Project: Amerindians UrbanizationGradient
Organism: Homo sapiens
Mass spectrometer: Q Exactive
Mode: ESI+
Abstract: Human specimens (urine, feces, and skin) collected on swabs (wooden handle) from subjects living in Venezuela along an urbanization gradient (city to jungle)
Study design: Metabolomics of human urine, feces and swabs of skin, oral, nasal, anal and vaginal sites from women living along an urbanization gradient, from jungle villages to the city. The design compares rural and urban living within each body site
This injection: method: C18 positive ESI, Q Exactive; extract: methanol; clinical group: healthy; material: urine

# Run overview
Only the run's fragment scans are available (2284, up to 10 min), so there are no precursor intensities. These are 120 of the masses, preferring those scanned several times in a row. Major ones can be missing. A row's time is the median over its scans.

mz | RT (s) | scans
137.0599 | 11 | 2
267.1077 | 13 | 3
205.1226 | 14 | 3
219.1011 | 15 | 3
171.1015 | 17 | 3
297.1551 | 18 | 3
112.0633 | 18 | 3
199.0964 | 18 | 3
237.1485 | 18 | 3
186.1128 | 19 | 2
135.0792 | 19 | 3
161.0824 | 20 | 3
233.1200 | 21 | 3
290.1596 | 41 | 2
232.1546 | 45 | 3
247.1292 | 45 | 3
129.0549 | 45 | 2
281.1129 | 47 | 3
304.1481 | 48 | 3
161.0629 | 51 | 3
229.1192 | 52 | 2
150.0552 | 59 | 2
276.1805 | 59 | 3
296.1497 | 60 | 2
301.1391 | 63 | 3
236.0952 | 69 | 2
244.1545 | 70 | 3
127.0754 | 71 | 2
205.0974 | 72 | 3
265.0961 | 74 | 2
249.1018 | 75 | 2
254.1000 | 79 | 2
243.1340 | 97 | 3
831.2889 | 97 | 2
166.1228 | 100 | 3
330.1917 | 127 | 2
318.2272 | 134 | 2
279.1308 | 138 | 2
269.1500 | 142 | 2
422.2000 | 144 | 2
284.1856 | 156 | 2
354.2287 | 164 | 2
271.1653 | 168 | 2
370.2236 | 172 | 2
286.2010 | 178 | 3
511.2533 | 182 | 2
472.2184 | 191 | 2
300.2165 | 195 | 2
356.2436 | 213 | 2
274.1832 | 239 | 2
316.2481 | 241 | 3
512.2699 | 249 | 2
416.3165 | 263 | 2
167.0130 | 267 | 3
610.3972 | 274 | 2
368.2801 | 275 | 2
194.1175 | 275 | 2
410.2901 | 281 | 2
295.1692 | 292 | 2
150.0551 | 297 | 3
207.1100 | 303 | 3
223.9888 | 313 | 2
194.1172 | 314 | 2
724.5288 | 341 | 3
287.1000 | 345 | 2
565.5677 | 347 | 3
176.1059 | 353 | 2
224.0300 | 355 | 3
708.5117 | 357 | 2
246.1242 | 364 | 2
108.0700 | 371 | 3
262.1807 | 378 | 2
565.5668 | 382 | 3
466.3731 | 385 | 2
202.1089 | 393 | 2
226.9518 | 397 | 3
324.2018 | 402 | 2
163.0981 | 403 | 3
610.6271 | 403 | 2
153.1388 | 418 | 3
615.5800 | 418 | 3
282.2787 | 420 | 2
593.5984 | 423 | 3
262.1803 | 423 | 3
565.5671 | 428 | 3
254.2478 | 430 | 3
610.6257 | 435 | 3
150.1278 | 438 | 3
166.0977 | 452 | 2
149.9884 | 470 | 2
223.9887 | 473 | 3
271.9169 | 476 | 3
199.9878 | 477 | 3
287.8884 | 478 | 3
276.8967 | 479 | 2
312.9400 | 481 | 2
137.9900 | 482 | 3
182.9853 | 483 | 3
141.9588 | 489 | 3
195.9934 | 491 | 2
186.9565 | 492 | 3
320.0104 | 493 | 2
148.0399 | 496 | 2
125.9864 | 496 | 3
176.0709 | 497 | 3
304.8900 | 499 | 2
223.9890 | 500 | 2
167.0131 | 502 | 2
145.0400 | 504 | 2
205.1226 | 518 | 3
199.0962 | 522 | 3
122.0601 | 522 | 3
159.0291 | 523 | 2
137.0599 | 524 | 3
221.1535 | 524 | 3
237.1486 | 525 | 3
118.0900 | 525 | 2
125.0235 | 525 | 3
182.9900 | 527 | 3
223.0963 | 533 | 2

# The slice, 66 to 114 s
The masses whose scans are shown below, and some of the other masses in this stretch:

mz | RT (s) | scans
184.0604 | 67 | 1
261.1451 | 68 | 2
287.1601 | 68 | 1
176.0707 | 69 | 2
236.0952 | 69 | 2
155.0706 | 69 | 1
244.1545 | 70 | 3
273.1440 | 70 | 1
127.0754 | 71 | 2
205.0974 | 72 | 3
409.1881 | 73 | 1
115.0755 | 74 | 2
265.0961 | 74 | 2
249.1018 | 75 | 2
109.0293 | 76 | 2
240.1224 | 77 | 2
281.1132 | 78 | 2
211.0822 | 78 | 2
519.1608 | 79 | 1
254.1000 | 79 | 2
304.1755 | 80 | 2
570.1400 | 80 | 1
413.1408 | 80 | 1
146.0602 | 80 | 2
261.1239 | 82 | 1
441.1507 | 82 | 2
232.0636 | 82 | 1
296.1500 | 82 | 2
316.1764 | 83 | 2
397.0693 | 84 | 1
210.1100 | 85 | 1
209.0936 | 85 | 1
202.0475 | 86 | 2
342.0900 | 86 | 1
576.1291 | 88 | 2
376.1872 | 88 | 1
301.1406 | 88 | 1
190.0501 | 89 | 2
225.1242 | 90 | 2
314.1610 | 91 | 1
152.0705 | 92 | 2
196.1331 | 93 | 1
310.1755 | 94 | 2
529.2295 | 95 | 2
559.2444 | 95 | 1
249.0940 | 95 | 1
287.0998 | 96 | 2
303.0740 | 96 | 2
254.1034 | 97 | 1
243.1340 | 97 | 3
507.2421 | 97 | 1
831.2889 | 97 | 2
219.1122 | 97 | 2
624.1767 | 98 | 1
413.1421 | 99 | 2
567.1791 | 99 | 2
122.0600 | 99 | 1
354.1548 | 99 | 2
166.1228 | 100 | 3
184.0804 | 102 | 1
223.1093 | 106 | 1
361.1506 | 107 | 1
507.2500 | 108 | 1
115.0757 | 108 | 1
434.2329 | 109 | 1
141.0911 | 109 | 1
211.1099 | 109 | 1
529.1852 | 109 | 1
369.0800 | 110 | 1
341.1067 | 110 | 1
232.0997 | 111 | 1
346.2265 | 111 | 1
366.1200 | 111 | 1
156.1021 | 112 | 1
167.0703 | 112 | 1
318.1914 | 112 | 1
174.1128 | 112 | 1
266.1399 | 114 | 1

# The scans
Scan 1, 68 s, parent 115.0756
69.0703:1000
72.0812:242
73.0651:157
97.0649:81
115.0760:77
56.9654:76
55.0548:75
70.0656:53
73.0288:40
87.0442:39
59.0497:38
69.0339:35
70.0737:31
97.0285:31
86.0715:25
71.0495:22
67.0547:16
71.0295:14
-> C6H11O2+; most likely C6H10O2 as [M+H]+. No structure assigned. (p = 0.96).
Annotated peaks:
  m/z 115.0760 C6H11O2+ (precursor)
  m/z 97.0649 C6H9O+ loss of H2O
  m/z 73.0651 C4H9O+ loss of C2H2O
  m/z 73.0288 C3H5O2+ loss of C3H6
  m/z 69.0703 C5H9+ loss of CH2O2
  m/z 55.0548 C4H7+ loss of C2H4O2
Ranked candidates for C6H10O2 [M+H]+:
  26% Caprolactone, O=C1CCCCCO1
  5% 5-Hexanolide, CC1CCCC(=O)O1
  4% Gamma-Caprolactone, CCC1CCC(=O)O1
  65% something else

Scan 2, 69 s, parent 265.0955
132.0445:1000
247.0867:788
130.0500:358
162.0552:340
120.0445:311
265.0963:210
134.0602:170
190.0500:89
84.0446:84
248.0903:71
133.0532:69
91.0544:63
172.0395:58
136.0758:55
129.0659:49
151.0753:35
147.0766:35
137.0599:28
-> C16H13N2O2+; most likely C16H12N2O2 as [M+H]+. No structure assigned. (p = 0.99).
Annotated peaks:
  m/z 265.0963 C16H13N2O2+ (precursor)
  m/z 247.0867 C16H11N2O+ loss of H2O
  m/z 172.0395 C10H6NO2+ loss of C6H7N
  m/z 162.0552 C9H8NO2+
  m/z 134.0602 C8H8NO+
  m/z 132.0445 C8H6NO+
  m/z 120.0445 C7H6NO+
  m/z 91.0544 C7H7+
  m/z 84.0446 C4H6NO+
Ranked candidates for C16H12N2O2 [M+H]+:
  11% 2-(3-oxo-1,2-dihydroindol-2-yl)-1,2-dihydroindol-3-one, O=C1c2ccccc2NC1C1Nc2ccccc2C1=O
  3% 1-(3-oxo-1,2-dihydroindol-2-yl)-2H-indol-3-one, O=C1CN(C2Nc3ccccc3C2=O)c2ccccc21
  86% something else

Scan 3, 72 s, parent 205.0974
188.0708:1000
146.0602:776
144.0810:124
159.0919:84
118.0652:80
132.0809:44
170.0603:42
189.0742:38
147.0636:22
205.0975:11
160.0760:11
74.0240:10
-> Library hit: Tryptophan; C11H12N2O2; [M+H]+; NC(Cc1c[nH]c2ccccc12)C(=O)O. Alternative with the same formula: O=C(O)CNCc1c[nH]c2ccccc12.
Annotated peaks:
  m/z 205.0975 C11H13N2O2+ (precursor)
  m/z 188.0708 C11H10NO2+ loss of NH3
  m/z 170.0603 C11H8NO+ loss of H2O + NH3
  m/z 160.0760 C10H10NO+ loss of CH3NO
  m/z 159.0919 C10H11N2+ loss of CH2O2
  m/z 146.0602 C9H8NO+ loss of C2H5NO
  m/z 144.0810 C10H10N+ loss of CH3NO2
  m/z 132.0809 C9H10N+ loss of C2H3NO2
  m/z 118.0652 C8H8N+ loss of C3H5NO2
  m/z 74.0240 C2H4NO2+

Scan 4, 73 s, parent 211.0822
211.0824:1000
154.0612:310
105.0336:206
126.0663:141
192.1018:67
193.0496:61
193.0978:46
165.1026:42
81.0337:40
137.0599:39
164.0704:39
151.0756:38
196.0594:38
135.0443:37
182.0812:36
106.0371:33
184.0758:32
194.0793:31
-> Ion formula C8H11N4O3+; adduct and structure open. (p = 1.00).
Annotated peaks:
  m/z 211.0824 C8H11N4O3+ (precursor)
  m/z 196.0594 C7H8N4O3+•
  m/z 194.0793 C8H10N4O2+•
  m/z 164.0704 C7H8N4O+•
  m/z 154.0612 C6H8N3O2+ loss of C2H3NO
  m/z 126.0663 C5H8N3O+ loss of C3H3NO2
  m/z 81.0337 C5H5O+

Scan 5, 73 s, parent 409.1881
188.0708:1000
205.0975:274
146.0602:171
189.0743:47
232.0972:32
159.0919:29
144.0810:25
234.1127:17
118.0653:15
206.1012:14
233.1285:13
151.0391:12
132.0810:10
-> Comes out with scan 3, and the two masses fit one molecule, C11H12N2O2, as [M+H]+ there and [2M+H]+ here. That would make the ion C22H25N4O4+.
Annotated peaks:
  m/z 205.0975 C11H13N2O2+
  m/z 188.0708 C11H10NO2+
  m/z 146.0602 C9H8NO+

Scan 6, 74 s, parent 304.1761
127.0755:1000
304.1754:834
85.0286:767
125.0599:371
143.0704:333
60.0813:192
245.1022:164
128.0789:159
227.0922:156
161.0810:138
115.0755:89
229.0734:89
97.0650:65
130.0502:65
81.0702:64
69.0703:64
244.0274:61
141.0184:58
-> Level 3: CAR 7:1;O2 | C14H25NO6 | [M+H]+.
Annotated peaks:
  m/z 304.1754 C14H26NO6+ (precursor)
  m/z 245.1022 C11H17O6+ loss of C3H9N
  m/z 227.0922 C11H15O5+
  m/z 161.0810 C7H13O4+
  m/z 143.0704 C7H11O3+
  m/z 141.0184 C6H5O4+
  m/z 130.0502 C5H8NO3+
  m/z 127.0755 C7H11O2+
  m/z 125.0599 C7H9O2+
  m/z 115.0755 C6H11O2+
  m/z 97.0650 C6H9O+
  m/z 85.0286 C4H5O2+
  m/z 81.0702 C6H9+
  m/z 69.0703 C5H9+
  m/z 60.0813 C3H10N+

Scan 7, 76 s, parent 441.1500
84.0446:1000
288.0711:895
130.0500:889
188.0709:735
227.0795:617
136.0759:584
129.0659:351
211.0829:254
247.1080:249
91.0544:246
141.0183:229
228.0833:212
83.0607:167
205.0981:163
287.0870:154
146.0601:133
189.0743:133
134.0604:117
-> C19H25N2O10+; most likely C19H24N2O10 as [M+H]+. No structure assigned. (p = 0.94).
Annotated peaks:
  m/z 288.0711 C11H14NO8+
  m/z 287.0870 C11H15N2O7+
  m/z 247.1080 C13H15N2O3+
  m/z 227.0795 C10H13NO5+•
  m/z 205.0981 C11H13N2O2+
  m/z 188.0709 C11H10NO2+
  m/z 146.0601 C9H8NO+
  m/z 141.0183 C6H5O4+
  m/z 136.0759 C8H10NO+
  m/z 134.0604 C8H8NO+
  m/z 130.0500 C5H8NO3+
  m/z 129.0659 C5H9N2O2+
  m/z 91.0544 C7H7+
  m/z 84.0446 C4H6NO+
  m/z 83.0607 C4H7N2+
Ranked candidates for C19H24N2O10 [M+H]+:
  13% NC(=O)CCC(NC(=O)Cc1ccccc1)C(=O)OC1OC(C(=O)O)C(O)C(O)C1O (in silico)
  87% something else

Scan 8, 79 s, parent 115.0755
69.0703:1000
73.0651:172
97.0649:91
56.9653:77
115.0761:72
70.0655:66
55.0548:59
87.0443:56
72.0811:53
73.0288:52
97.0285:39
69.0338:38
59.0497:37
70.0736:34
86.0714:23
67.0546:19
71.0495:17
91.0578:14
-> Ion formula C6H11O2+; adduct and structure open. (p = 1.00).
Annotated peaks:
  m/z 115.0761 C6H11O2+ (precursor)
  m/z 97.0649 C6H9O+ loss of H2O
  m/z 87.0443 C4H7O2+ loss of C2H4
  m/z 73.0651 C4H9O+ loss of C2H2O
  m/z 73.0288 C3H5O2+ loss of C3H6
  m/z 69.0703 C5H9+ loss of CH2O2
  m/z 55.0548 C4H7+ loss of C2H4O2

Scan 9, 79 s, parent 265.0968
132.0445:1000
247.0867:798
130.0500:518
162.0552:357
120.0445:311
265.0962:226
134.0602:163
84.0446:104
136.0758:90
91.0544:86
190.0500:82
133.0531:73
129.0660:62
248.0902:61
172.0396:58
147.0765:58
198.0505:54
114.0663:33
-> C16H13N2O2+; most likely C16H12N2O2 as [M+H]+. No structure assigned. (p = 0.99).
Annotated peaks:
  m/z 265.0962 C16H13N2O2+ (precursor)
  m/z 247.0867 C16H11N2O+ loss of H2O
  m/z 172.0396 C10H6NO2+ loss of C6H7N
  m/z 162.0552 C9H8NO2+
  m/z 134.0602 C8H8NO+
  m/z 132.0445 C8H6NO+
  m/z 120.0445 C7H6NO+
  m/z 91.0544 C7H7+
  m/z 84.0446 C4H6NO+
Ranked candidates for C16H12N2O2 [M+H]+:
  11% 2-(3-oxo-1,2-dihydroindol-2-yl)-1,2-dihydroindol-3-one, O=C1c2ccccc2NC1C1Nc2ccccc2C1=O
  3% 1-(3-oxo-1,2-dihydroindol-2-yl)-2H-indol-3-one, O=C1CN(C2Nc3ccccc3C2=O)c2ccccc21
  86% something else

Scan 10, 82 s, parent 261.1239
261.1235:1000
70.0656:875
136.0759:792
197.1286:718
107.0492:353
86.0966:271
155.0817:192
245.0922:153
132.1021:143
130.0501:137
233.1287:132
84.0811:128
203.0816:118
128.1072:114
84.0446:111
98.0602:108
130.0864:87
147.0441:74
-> Ion formula C14H17N2O3+; adduct and structure open. (p = 1.00). Likely class: Carboxylic acids and derivatives.
Annotated peaks:
  m/z 261.1235 C14H17N2O3+ (precursor)
  m/z 245.0922 C13H13N2O3+ loss of CH4
  m/z 233.1287 C13H17N2O2+ loss of CO
  m/z 203.0816 C11H11N2O2+ loss of C3H6O
  m/z 155.0817 C7H11N2O2+
  m/z 147.0441 C9H7O2+
  m/z 136.0759 C8H10NO+
  m/z 130.0864 C6H12NO2+
  m/z 130.0501 C5H8NO3+
  m/z 107.0492 C7H7O+
  m/z 98.0602 C5H8NO+
  m/z 86.0966 C5H12N+
  m/z 84.0811 C5H10N+
  m/z 84.0446 C4H6NO+
  m/z 70.0656 C4H8N+

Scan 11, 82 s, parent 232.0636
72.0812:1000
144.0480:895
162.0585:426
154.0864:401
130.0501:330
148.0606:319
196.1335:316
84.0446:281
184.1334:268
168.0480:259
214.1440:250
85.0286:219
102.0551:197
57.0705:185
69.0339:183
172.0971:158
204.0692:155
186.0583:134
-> Ion formula C9H14NO4S+; adduct and structure open. (p = 0.99).
Annotated peaks:
  m/z 204.0692 C8H14NO3S+ loss of CO
  m/z 186.0583 C8H12NO2S+ loss of CH2O2
  m/z 172.0971 C8H14NO3+ loss of COS
  m/z 168.0480 C8H10NOS+ loss of CH2O2 + H2O
  m/z 162.0585 C6H12NO2S+ loss of C3H2O2
  m/z 154.0864 C8H12NO2+ loss of CH2O2S
  m/z 148.0606 C5H10NO4+ loss of C4H4S
  m/z 144.0480 C6H10NOS+ loss of C3H4O3
  m/z 130.0501 C5H8NO3+
  m/z 102.0551 C4H8NO2+
  m/z 85.0286 C4H5O2+
  m/z 84.0446 C4H6NO+
  m/z 72.0812 C4H10N+
  m/z 69.0339 C4H5O+
  m/z 57.0705 C4H9+

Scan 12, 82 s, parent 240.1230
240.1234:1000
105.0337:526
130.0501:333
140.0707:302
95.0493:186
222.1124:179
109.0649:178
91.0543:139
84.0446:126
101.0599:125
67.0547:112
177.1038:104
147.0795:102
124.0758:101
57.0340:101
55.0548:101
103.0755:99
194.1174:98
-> C12H18NO4+; most likely C12H17NO4 as [M+H]+. No structure assigned. (p = 0.81).
Annotated peaks:
  m/z 240.1234 C12H18NO4+ (precursor)
  m/z 222.1124 C12H16NO3+ loss of H2O
  m/z 194.1174 C11H16NO2+ loss of CH2O2
  m/z 140.0707 C7H10NO2+
  m/z 130.0501 C5H8NO3+
  m/z 124.0758 C7H10NO+
  m/z 109.0649 C7H9O+
  m/z 105.0337 C7H5O+
  m/z 103.0755 C5H11O2+
  m/z 101.0599 C5H9O2+
  m/z 95.0493 C6H7O+
  m/z 91.0543 C7H7+
  m/z 84.0446 C4H6NO+
  m/z 67.0547 C5H7+
  m/z 57.0340 C3H5O+
  m/z 55.0548 C4H7+

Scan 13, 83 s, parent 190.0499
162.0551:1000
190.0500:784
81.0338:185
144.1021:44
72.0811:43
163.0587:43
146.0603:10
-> Ion formula C10H8NO3+; adduct and structure open. (p = 0.99).
Annotated peaks:
  m/z 190.0500 C10H8NO3+ (precursor)
  m/z 162.0551 C9H8NO2+ loss of CO
  m/z 81.0338 C5H5O+

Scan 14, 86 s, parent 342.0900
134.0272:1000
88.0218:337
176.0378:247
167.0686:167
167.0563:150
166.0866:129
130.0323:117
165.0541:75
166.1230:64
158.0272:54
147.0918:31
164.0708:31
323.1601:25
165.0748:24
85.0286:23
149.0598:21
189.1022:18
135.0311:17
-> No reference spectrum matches. Formula candidates: C17H16N3O3S+ 0.14.

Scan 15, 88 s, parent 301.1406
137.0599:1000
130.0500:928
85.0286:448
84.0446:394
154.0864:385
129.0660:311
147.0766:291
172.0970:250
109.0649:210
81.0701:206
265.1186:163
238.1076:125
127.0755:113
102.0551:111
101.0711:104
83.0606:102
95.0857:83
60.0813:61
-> C13H21N2O6+; most likely C13H20N2O6 as [M+H]+. No structure assigned. (p = 0.93). Likely class: Carboxylic acids and derivatives.
Annotated peaks:
  m/z 265.1186 C13H17N2O4+ loss of 2 H2O
  m/z 238.1076 C12H16NO4+ loss of CH5NO2
  m/z 172.0970 C8H14NO3+
  m/z 154.0864 C8H12NO2+
  m/z 147.0766 C5H11N2O3+
  m/z 137.0599 C8H9O2+
  m/z 130.0500 C5H8NO3+
  m/z 129.0660 C5H9N2O2+
  m/z 127.0755 C7H11O2+
  m/z 109.0649 C7H9O+
  m/z 102.0551 C4H8NO2+
  m/z 101.0711 C4H9N2O+
  m/z 95.0857 C7H11+
  m/z 85.0286 C4H5O2+
  m/z 84.0446 C4H6NO+
  m/z 83.0606 C4H7N2+
  m/z 81.0701 C6H9+
  m/z 60.0813 C3H10N+

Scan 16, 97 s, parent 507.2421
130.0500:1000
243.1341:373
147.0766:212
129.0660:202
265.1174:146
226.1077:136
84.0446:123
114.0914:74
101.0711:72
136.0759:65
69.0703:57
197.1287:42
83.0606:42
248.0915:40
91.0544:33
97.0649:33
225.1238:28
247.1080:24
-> Ion formula C22H36N4NaO8+; adduct and structure open. Another ion of the same compound would help confirm this. (p = 0.95).
Annotated peaks:
  m/z 243.1341 C11H19N2O4+
  m/z 226.1077 C11H16NO4+
  m/z 197.1287 C10H17N2O2+
  m/z 147.0766 C5H11N2O3+
  m/z 136.0759 C8H10NO+
  m/z 130.0500 C5H8NO3+
  m/z 129.0660 C5H9N2O2+
  m/z 114.0914 C6H12NO+
  m/z 101.0711 C4H9N2O+
  m/z 84.0446 C4H6NO+
  m/z 83.0606 C4H7N2+
  m/z 69.0703 C5H9+

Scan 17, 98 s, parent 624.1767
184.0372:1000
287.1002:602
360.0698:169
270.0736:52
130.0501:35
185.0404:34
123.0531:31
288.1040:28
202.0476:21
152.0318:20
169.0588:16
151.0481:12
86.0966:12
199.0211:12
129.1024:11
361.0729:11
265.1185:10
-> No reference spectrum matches. Formula candidates: C37H26N3O7+ 0.09.

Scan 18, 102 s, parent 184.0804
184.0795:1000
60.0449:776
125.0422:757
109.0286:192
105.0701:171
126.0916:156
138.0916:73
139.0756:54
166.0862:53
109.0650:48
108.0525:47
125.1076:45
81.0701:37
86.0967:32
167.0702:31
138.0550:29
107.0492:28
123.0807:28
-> C9H14NOS+; most likely C9H13NOS as [M+H]+. No structure assigned. (p = 0.91).
Annotated peaks:
  m/z 184.0795 C9H14NOS+ (precursor)
  m/z 138.0916 C8H12NO+ loss of CH2S
  m/z 126.0916 C7H12NO+ loss of C2H2S
  m/z 125.0422 C7H9S+ loss of C2H5NO
  m/z 109.0650 C7H9O+ loss of C2H5NS
  m/z 105.0701 C8H9+ loss of CH5NOS
  m/z 86.0967 C5H12N+ loss of C4H2OS
  m/z 81.0701 C6H9+
  m/z 60.0449 C2H6NO+

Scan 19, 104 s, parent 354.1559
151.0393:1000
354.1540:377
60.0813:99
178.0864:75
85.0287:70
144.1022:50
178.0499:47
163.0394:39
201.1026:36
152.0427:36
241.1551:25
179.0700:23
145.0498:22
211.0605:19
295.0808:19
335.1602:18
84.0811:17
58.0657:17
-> Ion formula C17H24NO7+; adduct and structure open. (p = 0.98).
Annotated peaks:
  m/z 354.1540 C17H24NO7+ (precursor)
  m/z 178.0864 C10H12NO2+
  m/z 178.0499 C9H8NO3+
  m/z 151.0393 C8H7O3+
  m/z 144.1022 C7H14NO2+
  m/z 85.0287 C4H5O2+
  m/z 60.0813 C3H10N+

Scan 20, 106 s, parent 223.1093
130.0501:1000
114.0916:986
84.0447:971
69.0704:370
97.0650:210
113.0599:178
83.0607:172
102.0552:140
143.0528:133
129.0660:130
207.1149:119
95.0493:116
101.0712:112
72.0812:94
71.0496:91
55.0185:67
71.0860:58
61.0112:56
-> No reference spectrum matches. No formula scored well. By mass alone: 130.0501 C5H8NO3+, 129.0660 C5H9N2O2+, 114.0916 C6H12NO+, 113.0599 C6H9O2+, 102.0552 C4H8NO2+, 101.0712 C4H9N2O+, 97.0650 C6H9O+, 95.0493 C6H7O+, 84.0447 C4H6NO+, 83.0607 C4H7N2+, 72.0812 C4H10N+, 71.0860 C5H11+, 71.0496 C4H7O+, 69.0704 C5H9+, 55.0185 C3H3O+. Commonly read as 84.0447 (glutamate or glutamine fragment), though other structures fit.

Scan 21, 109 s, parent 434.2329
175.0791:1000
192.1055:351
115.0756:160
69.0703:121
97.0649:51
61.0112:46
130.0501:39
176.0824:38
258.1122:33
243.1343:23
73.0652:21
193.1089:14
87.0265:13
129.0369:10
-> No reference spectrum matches. Formula candidates: C19H36N3O6S+ 0.34. By mass alone: 115.0756 C6H11O2+, 97.0649 C6H9O+, 69.0703 C5H9+.

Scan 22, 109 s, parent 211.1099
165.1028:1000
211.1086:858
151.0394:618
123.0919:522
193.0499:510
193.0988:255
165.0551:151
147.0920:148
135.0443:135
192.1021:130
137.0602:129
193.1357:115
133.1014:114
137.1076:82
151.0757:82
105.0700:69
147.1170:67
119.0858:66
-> C10H15N2O3+; most likely C10H14N2O3 as [M+H]+. No structure assigned. (p = 0.74).
Annotated peaks:
  m/z 211.1086 C10H15N2O3+ (precursor)
  m/z 165.1028 C9H13N2O+ loss of CH2O2
  m/z 165.0551 C9H9O3+ loss of CH6N2
  m/z 151.0757 C9H11O2+ loss of CH4N2O
  m/z 151.0394 C8H7O3+ loss of C2H8N2
  m/z 147.0920 C9H11N2+ loss of CH2O2 + H2O
  m/z 137.1076 C8H13N2+ loss of C2H2O3
  m/z 137.0602 C8H9O2+ loss of C2H6N2O
  m/z 135.0443 C8H7O2+ loss of C2H8N2O
  m/z 123.0919 C7H11N2+ loss of C3H4O3
  m/z 119.0858 C9H11+ loss of CH4N2O3
  m/z 105.0700 C8H9+

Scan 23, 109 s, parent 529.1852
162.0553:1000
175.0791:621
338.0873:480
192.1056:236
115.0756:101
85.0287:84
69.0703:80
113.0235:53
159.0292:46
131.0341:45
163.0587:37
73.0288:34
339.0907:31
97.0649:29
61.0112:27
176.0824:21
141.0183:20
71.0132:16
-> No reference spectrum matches. Formula candidates: C23H33N2O10S+ 0.15. By mass alone: 115.0756 C6H11O2+, 113.0235 C5H5O3+, 85.0287 C4H5O2+, 69.0703 C5H9+.

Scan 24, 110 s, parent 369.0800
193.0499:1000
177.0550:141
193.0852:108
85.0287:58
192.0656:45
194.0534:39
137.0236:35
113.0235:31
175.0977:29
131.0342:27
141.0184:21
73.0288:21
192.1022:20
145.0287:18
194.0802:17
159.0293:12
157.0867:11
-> C16H17O10+; most likely C16H16O10 as [M+H]+. No structure assigned. (p = 0.90).
Annotated peaks:
  m/z 193.0852 C11H13O3+
  m/z 193.0499 C10H9O4+
  m/z 177.0550 C10H9O3+
  m/z 85.0287 C4H5O2+

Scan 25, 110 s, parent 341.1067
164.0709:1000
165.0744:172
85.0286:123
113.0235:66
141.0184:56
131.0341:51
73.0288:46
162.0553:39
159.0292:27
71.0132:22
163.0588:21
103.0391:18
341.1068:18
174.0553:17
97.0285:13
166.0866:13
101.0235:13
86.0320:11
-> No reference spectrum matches. No formula scored well. By mass alone: 113.0235 C5H5O3+, 85.0286 C4H5O2+.

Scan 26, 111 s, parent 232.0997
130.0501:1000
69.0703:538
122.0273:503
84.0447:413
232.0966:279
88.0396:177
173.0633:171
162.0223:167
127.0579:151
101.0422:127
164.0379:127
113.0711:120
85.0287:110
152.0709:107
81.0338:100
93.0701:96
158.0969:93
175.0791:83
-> C10H18NO3S+; most likely C10H17NO3S as [M+H]+. No structure assigned. (p = 0.75).
Annotated peaks:
  m/z 175.0791 C8H15O2S+ loss of C2H3NO
  m/z 173.0633 C8H13O2S+ loss of C2H5NO
  m/z 164.0379 C5H10NO3S+ loss of C5H8
  m/z 162.0223 C5H8NO3S+ loss of C5H10
  m/z 152.0709 C8H10NO2+
  m/z 130.0501 C5H8NO3+
  m/z 127.0579 C7H11S+
  m/z 122.0273 C3H8NO2S+
  m/z 101.0422 C5H9S+
  m/z 93.0701 C7H9+
  m/z 88.0396 C3H6NO2+
  m/z 85.0287 C4H5O2+
  m/z 84.0447 C4H6NO+
  m/z 81.0338 C5H5O+
  m/z 69.0703 C5H9+

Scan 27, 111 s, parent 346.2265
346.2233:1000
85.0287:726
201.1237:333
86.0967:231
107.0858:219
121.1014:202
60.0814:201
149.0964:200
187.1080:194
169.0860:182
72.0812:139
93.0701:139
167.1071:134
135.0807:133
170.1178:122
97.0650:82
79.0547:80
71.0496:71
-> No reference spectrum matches. No formula scored well. By mass alone: 170.1178 C9H16NO2+, 135.0807 C9H11O+, 121.1014 C9H13+, 107.0858 C8H11+, 97.0650 C6H9O+, 93.0701 C7H9+, 86.0967 C5H12N+, 85.0287 C4H5O2+, 79.0547 C6H7+, 72.0812 C4H10N+, 71.0496 C4H7O+, 60.0814 C3H10N+. Commonly read as 86.0967 (leucine or isoleucine immonium), 85.0287 (the acylcarnitine marker), though other structures fit.

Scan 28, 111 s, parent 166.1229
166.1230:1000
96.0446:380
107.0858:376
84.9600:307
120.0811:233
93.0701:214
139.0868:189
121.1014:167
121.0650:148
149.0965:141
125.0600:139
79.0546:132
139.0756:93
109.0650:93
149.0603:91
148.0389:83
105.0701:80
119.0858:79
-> Ion formula probably C10H16NO+. (p = 0.78).
Annotated peaks:
  m/z 166.1230 C10H16NO+ (precursor)
  m/z 149.0965 C10H13O+ loss of NH3
  m/z 121.1014 C9H13+ loss of CH3NO
  m/z 121.0650 C8H9O+ loss of C2H7N
  m/z 120.0811 C8H10N+ loss of C2H6O
  m/z 119.0858 C9H11+ loss of CH5NO
  m/z 109.0650 C7H9O+ loss of C3H7N
  m/z 107.0858 C8H11+ loss of C2H5NO
  m/z 105.0701 C8H9+ loss of C2H7NO
  m/z 96.0446 C5H6NO+ loss of C5H10
  m/z 93.0701 C7H9+ loss of C3H7NO
  m/z 79.0546 C6H7+ loss of C4H9NO

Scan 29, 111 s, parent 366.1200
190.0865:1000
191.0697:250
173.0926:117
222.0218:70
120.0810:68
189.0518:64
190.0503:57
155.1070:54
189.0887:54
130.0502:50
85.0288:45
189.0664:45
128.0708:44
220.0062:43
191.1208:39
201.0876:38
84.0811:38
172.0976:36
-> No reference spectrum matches. No formula scored well. By mass alone: 155.1070 C9H15O2+, 130.0502 C5H8NO3+, 120.0810 C8H10N+.

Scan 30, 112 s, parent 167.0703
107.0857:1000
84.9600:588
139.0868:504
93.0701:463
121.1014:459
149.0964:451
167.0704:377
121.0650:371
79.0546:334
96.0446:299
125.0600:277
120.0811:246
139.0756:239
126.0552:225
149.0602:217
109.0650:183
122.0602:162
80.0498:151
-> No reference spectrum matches. No formula scored well. Losses from the precursor: CO to 139.0756, C2H2O to 125.0600, CH2O2 to 121.0650, C2H2O3 to 93.0701. By mass alone: 126.0552 C6H8NO2+, 125.0600 C7H9O2+, 122.0602 C7H8NO+, 121.0650 C8H9O+, 109.0650 C7H9O+, 107.0857 C8H11+, 96.0446 C5H6NO+, 93.0701 C7H9+, 79.0546 C6H7+.

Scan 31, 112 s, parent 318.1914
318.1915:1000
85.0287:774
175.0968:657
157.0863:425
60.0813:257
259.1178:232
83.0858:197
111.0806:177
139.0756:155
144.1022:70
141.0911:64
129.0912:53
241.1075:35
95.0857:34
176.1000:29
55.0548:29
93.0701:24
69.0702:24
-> Tentatively the lipid CAR 8:1;O2 (C15H27NO6, [M+H]+). (p = 0.52).
Annotated peaks:
  m/z 318.1915 C15H28NO6+ (precursor)
  m/z 259.1178 C12H19O6+ loss of C3H9N
  m/z 241.1075 C12H17O5+
  m/z 175.0968 C8H15O4+
  m/z 157.0863 C8H13O3+
  m/z 144.1022 C7H14NO2+
  m/z 141.0911 C8H13O2+
  m/z 139.0756 C8H11O2+
  m/z 129.0912 C7H13O2+
  m/z 111.0806 C7H11O+
  m/z 95.0857 C7H11+
  m/z 85.0287 C4H5O2+
  m/z 83.0858 C6H11+
  m/z 60.0813 C3H10N+

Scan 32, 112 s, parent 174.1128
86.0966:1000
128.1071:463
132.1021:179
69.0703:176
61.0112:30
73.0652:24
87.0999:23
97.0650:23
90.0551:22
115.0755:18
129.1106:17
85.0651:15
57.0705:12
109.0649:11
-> [M+H]+ of C8H15NO3; a weak lead is N-acetyl-l-leucine, CC(=O)NC(CC(C)C)C(=O)O or something close to it. (p = 0.63). Likely class: Carboxylic acids and derivatives.
Annotated peaks:
  m/z 132.1021 C6H14NO2+ loss of C2H2O
  m/z 128.1071 C7H14NO+ loss of CH2O2
  m/z 86.0966 C5H12N+ loss of C3H4O3
  m/z 69.0703 C5H9+

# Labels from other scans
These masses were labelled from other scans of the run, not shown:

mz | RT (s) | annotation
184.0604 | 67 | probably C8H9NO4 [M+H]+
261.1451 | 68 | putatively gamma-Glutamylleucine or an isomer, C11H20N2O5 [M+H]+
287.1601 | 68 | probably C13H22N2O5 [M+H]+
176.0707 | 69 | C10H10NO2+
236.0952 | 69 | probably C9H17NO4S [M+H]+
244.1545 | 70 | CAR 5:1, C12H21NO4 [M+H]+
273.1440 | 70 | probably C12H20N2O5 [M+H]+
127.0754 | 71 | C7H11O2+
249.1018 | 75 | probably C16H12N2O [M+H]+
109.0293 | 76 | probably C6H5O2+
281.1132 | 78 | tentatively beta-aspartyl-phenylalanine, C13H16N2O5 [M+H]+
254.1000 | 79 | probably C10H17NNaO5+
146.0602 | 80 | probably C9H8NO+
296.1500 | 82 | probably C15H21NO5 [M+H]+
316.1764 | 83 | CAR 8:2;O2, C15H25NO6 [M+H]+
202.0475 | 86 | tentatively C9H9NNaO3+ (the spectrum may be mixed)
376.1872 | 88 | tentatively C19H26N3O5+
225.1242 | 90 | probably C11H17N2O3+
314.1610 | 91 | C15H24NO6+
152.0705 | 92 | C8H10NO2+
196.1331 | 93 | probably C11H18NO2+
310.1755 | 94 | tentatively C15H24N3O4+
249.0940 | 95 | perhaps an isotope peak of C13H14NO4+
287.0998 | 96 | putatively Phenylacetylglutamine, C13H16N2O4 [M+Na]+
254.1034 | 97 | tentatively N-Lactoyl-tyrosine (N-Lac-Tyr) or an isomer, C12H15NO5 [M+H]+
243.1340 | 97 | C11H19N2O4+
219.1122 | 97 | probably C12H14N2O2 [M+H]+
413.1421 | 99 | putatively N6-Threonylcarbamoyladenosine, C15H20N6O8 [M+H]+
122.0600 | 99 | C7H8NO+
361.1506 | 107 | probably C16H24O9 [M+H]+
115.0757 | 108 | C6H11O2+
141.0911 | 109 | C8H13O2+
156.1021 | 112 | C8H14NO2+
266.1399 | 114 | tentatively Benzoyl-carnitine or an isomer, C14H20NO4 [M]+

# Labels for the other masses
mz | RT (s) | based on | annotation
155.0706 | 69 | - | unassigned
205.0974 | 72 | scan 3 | putatively Tryptophan or an isomer, C11H12N2O2 [M+H]+
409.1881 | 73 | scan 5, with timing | probably [2M+H]+ of the molecule that gives 205.0974 (putatively Tryptophan or an isomer)
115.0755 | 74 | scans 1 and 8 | probably C6H10O2 [M+H]+
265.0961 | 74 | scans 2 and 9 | probably C16H12N2O2 [M+H]+
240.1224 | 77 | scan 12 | probably C12H17NO4 [M+H]+
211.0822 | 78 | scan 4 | C8H11N4O3+
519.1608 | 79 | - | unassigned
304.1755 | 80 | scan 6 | CAR 7:1;O2, C14H25NO6 [M+H]+
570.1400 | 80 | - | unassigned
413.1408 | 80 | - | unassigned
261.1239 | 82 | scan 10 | C14H17N2O3+
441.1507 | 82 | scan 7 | probably C19H24N2O10 [M+H]+
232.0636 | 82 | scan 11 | C9H14NO4S+
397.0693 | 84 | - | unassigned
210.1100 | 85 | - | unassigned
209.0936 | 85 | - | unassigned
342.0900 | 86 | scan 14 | unassigned
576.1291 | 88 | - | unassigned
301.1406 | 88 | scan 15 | probably C13H20N2O6 [M+H]+
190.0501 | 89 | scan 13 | C10H8NO3+
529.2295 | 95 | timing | probably [2M+H]+ of the molecule that gives 287.0998 (putatively Phenylacetylglutamine)
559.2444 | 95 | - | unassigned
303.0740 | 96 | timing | probably [M+K]+ of the molecule that gives 287.0998 (putatively Phenylacetylglutamine)
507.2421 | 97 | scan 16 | probably C22H36N4NaO8+
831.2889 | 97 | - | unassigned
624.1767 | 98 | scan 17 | unassigned
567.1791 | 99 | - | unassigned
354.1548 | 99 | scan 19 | C17H24NO7+
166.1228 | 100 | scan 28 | tentatively C10H16NO+
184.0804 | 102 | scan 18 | probably C9H13NOS [M+H]+
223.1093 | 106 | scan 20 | unassigned
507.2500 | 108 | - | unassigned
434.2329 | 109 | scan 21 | unassigned
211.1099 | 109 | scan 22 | probably C10H14N2O3 [M+H]+
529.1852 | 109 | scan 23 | unassigned
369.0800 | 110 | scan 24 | probably C16H16O10 [M+H]+
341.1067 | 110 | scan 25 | unassigned
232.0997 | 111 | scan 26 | probably C10H17NO3S [M+H]+
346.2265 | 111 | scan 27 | unassigned
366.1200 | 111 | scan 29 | unassigned
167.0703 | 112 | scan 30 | unassigned
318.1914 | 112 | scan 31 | tentatively CAR 8:1;O2, C15H27NO6 [M+H]+
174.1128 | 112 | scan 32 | tentatively N-acetyl-l-leucine or an isomer, C8H15NO3 [M+H]+

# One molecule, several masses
- At 72 s, 2 masses probably come from one molecule, putatively Tryptophan or an isomer (C11H12N2O2): 205.0974 [M+H]+ and 409.1881 [2M+H]+.
- At 96 s, 3 masses probably come from one molecule, putatively Phenylacetylglutamine (C13H16N2O4): 287.0998 [M+Na]+, 303.0740 [M+K]+ and 529.2295 [2M+H]+.